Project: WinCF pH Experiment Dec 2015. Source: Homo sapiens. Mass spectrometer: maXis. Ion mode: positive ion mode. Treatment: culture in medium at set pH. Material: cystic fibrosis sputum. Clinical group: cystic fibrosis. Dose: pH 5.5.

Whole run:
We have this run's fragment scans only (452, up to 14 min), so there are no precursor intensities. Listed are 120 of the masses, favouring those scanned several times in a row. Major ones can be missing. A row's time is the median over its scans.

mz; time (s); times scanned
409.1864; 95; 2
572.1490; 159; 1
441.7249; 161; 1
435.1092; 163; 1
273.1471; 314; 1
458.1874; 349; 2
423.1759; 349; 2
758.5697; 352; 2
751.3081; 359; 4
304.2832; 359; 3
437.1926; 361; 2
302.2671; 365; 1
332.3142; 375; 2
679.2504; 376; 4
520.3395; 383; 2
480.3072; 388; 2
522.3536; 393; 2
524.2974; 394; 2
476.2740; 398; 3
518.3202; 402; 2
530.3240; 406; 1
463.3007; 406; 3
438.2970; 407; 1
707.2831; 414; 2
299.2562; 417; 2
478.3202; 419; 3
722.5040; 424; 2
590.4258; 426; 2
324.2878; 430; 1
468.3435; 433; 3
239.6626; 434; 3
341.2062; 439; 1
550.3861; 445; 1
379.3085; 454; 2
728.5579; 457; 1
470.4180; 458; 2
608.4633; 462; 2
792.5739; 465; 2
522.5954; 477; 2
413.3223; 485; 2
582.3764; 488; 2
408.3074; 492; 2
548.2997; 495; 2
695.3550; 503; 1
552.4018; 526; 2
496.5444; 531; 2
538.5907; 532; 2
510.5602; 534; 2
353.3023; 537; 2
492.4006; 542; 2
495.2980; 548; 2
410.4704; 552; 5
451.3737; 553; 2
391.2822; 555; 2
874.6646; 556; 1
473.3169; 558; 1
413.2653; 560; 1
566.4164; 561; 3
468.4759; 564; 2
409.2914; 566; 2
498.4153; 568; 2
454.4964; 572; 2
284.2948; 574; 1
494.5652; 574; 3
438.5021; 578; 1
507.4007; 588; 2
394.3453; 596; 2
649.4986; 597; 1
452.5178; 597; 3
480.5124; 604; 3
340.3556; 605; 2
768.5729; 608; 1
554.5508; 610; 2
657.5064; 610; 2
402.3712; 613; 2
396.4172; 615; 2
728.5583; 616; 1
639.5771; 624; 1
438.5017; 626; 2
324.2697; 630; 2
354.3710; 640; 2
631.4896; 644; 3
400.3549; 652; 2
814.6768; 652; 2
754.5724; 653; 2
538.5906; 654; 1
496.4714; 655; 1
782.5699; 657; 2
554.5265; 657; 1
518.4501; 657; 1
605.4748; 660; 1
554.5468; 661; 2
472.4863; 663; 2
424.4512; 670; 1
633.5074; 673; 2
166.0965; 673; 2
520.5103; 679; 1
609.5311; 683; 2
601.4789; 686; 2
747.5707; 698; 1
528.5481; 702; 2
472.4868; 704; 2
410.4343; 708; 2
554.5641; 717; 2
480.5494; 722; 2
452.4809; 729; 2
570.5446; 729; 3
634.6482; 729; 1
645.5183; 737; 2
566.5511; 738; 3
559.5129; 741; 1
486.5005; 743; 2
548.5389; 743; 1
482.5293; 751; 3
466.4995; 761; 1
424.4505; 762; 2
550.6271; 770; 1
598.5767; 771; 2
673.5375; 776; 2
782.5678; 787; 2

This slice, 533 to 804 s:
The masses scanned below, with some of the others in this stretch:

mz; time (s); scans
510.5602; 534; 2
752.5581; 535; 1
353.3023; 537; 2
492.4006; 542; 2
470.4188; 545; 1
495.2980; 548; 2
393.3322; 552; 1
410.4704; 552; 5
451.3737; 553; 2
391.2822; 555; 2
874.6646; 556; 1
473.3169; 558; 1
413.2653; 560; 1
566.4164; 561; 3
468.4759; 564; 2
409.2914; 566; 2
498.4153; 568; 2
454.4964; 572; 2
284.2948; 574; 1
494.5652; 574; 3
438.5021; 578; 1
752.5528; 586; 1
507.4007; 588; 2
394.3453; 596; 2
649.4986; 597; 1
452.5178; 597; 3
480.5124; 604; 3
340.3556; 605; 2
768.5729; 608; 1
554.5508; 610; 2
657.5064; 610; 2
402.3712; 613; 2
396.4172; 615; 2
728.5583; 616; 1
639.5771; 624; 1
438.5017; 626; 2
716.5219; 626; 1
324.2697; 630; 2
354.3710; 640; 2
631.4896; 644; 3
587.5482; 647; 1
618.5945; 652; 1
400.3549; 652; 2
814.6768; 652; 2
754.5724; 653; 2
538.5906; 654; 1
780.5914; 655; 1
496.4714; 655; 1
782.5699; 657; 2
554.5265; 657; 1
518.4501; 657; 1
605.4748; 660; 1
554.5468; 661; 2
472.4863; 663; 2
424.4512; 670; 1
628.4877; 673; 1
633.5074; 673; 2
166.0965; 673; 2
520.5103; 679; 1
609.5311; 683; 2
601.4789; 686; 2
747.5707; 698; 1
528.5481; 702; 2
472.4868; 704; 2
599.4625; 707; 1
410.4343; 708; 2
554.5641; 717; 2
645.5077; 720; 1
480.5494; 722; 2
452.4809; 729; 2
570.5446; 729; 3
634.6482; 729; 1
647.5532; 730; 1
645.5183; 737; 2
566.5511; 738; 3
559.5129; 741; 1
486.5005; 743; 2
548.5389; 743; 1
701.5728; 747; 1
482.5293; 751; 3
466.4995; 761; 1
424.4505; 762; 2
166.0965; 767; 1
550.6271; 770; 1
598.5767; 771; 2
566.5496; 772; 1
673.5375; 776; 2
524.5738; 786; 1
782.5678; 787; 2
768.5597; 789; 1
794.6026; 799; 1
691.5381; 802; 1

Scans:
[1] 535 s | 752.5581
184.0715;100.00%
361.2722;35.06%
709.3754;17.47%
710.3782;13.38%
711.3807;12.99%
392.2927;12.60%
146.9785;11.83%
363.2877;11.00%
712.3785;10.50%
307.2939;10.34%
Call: The ion is C43H79NO7P+. Class: Glycerophospholipids.
Assigned peaks: m/z 363.2877 C23H39O3+; m/z 361.2722 C23H37O3+; m/z 184.0715 C5H15NO4P+

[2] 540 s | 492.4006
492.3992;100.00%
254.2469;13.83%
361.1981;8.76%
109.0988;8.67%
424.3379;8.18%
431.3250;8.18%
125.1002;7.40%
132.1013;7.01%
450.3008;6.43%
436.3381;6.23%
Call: Tentative composition C28H55NNaO4+. This ion alone may not settle the call.

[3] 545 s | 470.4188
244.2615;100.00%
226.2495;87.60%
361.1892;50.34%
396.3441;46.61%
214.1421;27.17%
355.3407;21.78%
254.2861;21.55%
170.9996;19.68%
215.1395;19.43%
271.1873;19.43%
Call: Tentative composition C28H56NO4+. Much of the strong signal is not assigned to this ion.

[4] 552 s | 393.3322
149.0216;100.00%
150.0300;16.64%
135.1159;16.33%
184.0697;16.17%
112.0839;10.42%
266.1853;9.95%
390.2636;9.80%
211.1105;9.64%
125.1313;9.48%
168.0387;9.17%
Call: Low-mass fragments fit 168.0387 C6H6N3O3+, 135.1159 C10H15+, 125.1313 C9H17+.

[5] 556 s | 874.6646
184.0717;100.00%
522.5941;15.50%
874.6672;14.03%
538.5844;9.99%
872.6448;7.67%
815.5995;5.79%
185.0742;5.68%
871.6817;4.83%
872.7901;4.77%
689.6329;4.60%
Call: Probably PC O-44:7, C52H92NO7P, as [M+H]+.
Assigned peaks: m/z 874.6672 precursor; m/z 522.5941 C36H76N+; m/z 184.0717 C5H15NO4P+

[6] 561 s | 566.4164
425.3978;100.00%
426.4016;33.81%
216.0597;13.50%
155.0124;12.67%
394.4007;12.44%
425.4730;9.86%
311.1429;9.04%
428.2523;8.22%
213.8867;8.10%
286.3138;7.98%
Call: Lipid: LPE 24:0 (C29H60NO7P, [M+H]+).
Assigned peaks: m/z 425.3978 C27H53O3+; m/z 394.4007 C26H52NO+

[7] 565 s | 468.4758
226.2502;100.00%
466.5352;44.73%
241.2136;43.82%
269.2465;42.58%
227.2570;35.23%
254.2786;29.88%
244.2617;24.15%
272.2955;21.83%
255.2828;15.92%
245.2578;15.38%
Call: Tentative composition C30H62NO2+. Much of the strong signal is not assigned to this ion.

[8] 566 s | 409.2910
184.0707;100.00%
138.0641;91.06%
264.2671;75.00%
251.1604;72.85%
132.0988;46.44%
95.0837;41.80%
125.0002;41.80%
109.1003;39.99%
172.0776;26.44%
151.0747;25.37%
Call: Low-mass fragments fit 109.1003 C8H13+.

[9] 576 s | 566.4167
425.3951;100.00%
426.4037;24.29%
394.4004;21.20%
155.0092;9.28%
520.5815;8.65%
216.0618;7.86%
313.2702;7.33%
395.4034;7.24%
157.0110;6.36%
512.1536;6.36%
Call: LPE 24:0, C29H60NO7P, [M+H]+; lysophosphatidylethanolamine by its class-specific fragments. Branching and the place of the chain on the backbone are not determined.
Assigned peaks: m/z 425.3951 C27H53O3+; m/z 394.4004 C26H52NO+; m/z 313.2702 C19H37O3+; m/z 216.0618 C5H15NO6P+; m/z 155.0092 C3H8O5P+

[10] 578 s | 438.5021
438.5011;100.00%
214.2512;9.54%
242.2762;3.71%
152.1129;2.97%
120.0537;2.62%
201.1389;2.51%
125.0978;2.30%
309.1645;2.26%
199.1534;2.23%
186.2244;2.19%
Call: Tentative composition C30H64N+.

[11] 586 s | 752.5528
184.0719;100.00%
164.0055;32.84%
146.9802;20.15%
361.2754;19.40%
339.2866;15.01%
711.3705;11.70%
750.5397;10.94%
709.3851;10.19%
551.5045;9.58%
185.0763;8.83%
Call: Tentative composition C43H79NO7P+. Class: Glycerophospholipids.
Assigned peaks: m/z 361.2754 C26H35N+•; m/z 339.2866 C21H39O3+; m/z 184.0719 C5H15NO4P+

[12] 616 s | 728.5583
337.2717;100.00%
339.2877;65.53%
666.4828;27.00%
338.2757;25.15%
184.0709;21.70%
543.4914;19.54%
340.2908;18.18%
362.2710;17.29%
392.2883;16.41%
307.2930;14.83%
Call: Tentative composition C41H79NO7P+. Class: Glycerophospholipids.
Assigned peaks: m/z 666.4828 C38H69NO6P+; m/z 392.2883 C20H43NO4P+; m/z 339.2877 C21H39O3+; m/z 337.2717 C21H37O3+

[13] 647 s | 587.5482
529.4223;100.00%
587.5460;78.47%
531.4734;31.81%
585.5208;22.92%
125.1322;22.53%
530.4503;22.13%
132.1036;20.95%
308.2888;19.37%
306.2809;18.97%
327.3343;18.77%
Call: Low-mass fragments fit 125.1322 C9H17+.

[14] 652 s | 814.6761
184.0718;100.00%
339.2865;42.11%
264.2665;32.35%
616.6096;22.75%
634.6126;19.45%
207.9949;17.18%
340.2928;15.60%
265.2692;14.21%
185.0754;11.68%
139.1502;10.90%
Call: Neutral losses: C6H12O6 to 634.6126.

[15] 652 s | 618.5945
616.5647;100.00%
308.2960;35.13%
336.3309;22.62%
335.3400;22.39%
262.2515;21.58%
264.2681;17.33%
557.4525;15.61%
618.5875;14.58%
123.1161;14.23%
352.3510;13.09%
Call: Low-mass fragments fit 123.1161 C9H15+.

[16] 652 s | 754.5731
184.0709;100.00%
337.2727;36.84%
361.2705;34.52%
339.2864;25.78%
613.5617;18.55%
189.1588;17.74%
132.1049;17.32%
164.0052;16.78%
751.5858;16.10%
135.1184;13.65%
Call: The ion is best explained as C43H81NO7P+.
Assigned peaks: m/z 361.2705 C23H37O3+; m/z 339.2864 C21H39O3+; m/z 337.2727 C21H37O3+

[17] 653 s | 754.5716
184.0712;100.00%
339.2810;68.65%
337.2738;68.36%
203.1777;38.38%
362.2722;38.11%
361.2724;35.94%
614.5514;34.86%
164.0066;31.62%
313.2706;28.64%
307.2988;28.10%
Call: Tentative composition C43H81NO7P+. Class: Glycerophospholipids.
Assigned peaks: m/z 614.5514 C40H72NO3+; m/z 361.2724 C23H37O3+; m/z 337.2738 C21H37O3+; m/z 313.2706 C19H37O3+; m/z 307.2988 C21H39O+; m/z 203.1777 C15H23+

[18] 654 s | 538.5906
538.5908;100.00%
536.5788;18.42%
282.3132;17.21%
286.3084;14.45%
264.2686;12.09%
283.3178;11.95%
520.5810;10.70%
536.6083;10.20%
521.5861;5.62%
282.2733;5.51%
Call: Tentative composition C36H76NO+.

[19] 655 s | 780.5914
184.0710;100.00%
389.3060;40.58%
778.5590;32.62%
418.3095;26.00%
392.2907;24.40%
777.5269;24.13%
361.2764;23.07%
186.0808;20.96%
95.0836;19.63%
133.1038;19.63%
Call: No confident match or formula.

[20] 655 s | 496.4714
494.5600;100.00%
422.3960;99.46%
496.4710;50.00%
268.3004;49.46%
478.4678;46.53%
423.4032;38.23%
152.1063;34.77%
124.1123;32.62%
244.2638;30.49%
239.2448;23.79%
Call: Low-mass fragments fit 124.1123 C8H14N+.

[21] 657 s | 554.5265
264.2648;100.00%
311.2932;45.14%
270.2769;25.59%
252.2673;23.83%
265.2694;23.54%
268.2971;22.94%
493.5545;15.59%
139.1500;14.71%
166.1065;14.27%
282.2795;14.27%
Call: Tentative composition C38H68NO+. Much of the strong signal is not assigned to this ion.

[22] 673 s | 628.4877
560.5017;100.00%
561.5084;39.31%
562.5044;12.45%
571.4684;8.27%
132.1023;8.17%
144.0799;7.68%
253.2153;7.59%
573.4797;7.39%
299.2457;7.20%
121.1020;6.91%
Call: Low-mass fragments fit 144.0799 C10H10N+, 132.1023 C6H14NO2+.

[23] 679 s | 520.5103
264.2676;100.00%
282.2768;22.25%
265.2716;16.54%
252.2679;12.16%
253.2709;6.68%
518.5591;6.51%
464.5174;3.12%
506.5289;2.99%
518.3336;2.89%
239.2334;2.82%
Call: A weak lead: Cer 34:1;O2, C34H67NO3, [M+H-H2O]+.
Assigned peaks: m/z 282.2768 C18H36NO+; m/z 264.2676 C18H34N+; m/z 252.2679 C17H34N+

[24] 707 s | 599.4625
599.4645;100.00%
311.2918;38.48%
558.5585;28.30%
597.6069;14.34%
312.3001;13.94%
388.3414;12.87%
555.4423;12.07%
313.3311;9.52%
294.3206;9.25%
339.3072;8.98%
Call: Unknown.

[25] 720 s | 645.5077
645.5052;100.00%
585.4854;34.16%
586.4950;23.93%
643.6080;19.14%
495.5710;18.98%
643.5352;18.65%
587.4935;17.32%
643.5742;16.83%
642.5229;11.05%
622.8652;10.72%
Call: Neutral losses: C2H4O2 to 585.4854.

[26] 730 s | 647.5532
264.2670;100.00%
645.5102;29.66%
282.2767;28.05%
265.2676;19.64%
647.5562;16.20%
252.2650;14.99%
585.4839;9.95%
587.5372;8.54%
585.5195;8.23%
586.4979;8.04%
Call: Tentative formulas, best first: C36H75N2O7+, score 0.12.

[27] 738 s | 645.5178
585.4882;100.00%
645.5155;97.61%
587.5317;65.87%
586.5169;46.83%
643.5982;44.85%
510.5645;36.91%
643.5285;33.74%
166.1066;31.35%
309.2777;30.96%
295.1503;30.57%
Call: Not annotated.

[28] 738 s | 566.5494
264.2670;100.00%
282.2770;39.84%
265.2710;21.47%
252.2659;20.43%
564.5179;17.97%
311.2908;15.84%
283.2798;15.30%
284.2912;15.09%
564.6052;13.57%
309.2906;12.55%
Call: Fragments are those of a ceramide. Mass fits Cer 18:1;O2/18:0, C36H71NO3, as [M+H]+. Double-bond positions are not determined.
Assigned peaks: m/z 282.2770 C18H36NO+; m/z 264.2670 C18H34N+; m/z 252.2659 C17H34N+

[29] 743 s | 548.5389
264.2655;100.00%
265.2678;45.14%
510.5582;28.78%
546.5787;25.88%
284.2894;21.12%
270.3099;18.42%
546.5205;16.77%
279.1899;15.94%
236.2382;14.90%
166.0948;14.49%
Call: Fragments are those of a ceramide. Mass fits Cer 18:1;O2/18:0, C36H71NO3, as [M+H-H2O]+.

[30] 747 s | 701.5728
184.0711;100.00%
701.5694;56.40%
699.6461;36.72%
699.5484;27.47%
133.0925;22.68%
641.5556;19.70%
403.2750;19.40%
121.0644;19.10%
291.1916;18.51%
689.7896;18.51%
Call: Neutral losses: C2H4O2 to 641.5556.

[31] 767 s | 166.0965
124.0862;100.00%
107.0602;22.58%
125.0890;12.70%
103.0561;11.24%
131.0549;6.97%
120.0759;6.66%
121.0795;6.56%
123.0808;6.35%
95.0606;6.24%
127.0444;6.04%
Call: C8H12N3O+; most likely C8H11N3O as [M+H]+. No structure assigned.
Ranked candidates for C8H11N3O [M+H]+: N-(4,6-dimethylpyrimidin-2-yl)acetamide, CC(=O)Nc1nc(C)cc(C)n1 (18%); none of these (82%)
Assigned peaks: m/z 124.0862 C6H10N3+; m/z 107.0602 C6H7N2+; m/z 95.0606 C5H7N2+

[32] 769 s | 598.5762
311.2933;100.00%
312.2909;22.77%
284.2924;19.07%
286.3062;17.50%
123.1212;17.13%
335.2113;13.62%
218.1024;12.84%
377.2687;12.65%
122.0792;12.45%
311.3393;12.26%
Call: Tentative formulas, best first: C37H76NO4+, score 0.18.

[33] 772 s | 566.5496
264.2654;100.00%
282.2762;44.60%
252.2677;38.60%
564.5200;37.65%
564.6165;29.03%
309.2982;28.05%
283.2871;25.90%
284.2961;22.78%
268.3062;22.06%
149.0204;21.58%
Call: [M+H]+ of Cer 18:1;O2/18:0, C36H71NO3 (rule-based lipid annotation).
Assigned peaks: m/z 282.2762 C18H36NO+; m/z 252.2677 C17H34N+

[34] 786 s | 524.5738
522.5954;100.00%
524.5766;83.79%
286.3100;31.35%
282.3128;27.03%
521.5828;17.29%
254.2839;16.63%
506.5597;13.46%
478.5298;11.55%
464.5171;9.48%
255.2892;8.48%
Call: Tentative composition C35H74NO+.

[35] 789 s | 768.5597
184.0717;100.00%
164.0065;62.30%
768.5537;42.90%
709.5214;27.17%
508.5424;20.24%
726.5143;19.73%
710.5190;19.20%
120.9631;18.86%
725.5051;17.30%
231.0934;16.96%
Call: Neutral losses: C3H6 to 726.5143.

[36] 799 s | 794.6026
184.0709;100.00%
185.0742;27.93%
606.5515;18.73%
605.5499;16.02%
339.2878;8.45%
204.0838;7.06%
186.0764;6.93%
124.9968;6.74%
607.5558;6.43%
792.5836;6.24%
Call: Lipid: PC O-38:5 (C46H84NO7P, [M+H]+). Only the total of carbons and double bonds is known.
Assigned peaks: m/z 605.5499 C39H73O4+; m/z 339.2878 C21H39O3+

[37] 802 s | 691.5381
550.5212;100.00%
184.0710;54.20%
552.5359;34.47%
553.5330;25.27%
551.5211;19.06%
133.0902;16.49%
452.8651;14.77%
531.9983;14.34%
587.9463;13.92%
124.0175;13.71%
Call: Neutral losses: C2H8NO4P to 550.5212.

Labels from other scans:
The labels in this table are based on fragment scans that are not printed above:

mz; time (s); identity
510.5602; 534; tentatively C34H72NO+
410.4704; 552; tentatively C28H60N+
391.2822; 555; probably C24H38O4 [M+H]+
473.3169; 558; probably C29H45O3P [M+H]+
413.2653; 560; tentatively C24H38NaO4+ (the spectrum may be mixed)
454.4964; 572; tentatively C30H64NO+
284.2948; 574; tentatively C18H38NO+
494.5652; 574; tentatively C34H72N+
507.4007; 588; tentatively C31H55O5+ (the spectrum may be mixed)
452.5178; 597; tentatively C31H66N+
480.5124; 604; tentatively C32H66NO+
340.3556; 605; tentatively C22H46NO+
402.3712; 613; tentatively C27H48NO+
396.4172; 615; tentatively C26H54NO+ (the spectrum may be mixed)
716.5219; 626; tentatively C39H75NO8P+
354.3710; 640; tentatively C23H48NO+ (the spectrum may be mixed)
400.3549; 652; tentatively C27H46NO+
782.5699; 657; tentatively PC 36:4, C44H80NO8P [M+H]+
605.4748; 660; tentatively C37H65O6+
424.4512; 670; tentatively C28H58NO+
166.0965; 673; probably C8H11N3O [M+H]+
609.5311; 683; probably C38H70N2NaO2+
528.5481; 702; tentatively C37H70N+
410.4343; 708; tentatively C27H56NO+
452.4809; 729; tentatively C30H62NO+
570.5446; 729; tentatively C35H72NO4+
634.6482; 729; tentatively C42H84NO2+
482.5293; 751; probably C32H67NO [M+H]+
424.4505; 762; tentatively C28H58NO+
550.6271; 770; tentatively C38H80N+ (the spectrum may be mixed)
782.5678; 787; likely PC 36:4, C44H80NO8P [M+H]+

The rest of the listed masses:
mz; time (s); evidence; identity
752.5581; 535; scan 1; C43H79NO7P+
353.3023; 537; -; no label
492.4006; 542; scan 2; tentatively C28H55NNaO4+
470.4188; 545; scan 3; tentatively C28H56NO4+ (the spectrum may be mixed)
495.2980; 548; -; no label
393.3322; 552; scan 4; no label
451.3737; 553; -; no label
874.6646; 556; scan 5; likely PC O-44:7, C52H92NO7P [M+H]+
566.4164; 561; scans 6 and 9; LPE 24:0, C29H60NO7P [M+H]+
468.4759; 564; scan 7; tentatively C30H62NO2+ (the spectrum may be mixed)
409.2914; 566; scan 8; no label
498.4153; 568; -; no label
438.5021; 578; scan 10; tentatively C30H64N+
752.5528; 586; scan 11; tentatively C43H79NO7P+
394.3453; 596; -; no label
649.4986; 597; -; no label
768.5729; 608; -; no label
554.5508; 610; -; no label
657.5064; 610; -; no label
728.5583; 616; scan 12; tentatively C41H79NO7P+
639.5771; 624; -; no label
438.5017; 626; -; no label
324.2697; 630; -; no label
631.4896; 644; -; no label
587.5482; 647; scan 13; no label
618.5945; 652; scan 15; no label
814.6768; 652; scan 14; no label
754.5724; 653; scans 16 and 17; C43H81NO7P+
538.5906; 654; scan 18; tentatively C36H76NO+
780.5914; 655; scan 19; no label
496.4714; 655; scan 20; no label
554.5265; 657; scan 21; tentatively C38H68NO+ (the spectrum may be mixed)
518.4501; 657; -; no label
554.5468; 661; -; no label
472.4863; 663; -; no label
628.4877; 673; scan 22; no label
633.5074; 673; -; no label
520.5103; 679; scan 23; tentatively Cer 34:1;O2, C34H67NO3 [M+H-H2O]+
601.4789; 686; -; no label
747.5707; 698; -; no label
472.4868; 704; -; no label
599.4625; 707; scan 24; no label
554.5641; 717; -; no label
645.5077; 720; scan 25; no label
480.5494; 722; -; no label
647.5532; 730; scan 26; no label
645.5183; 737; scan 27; no label
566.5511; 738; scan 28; Cer 18:1;O2/18:0, C36H71NO3 [M+H]+
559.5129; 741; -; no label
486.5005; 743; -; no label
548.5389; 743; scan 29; Cer 18:1;O2/18:0, C36H71NO3 [M+H-H2O]+
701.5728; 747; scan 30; no label
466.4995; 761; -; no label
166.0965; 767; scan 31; probably C8H11N3O [M+H]+
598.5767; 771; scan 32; no label
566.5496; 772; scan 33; Cer 18:1;O2/18:0, C36H71NO3 [M+H]+
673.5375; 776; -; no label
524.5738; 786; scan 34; tentatively C35H74NO+
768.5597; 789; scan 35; no label
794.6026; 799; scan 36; PC O-38:5, C46H84NO7P [M+H]+
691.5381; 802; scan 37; no label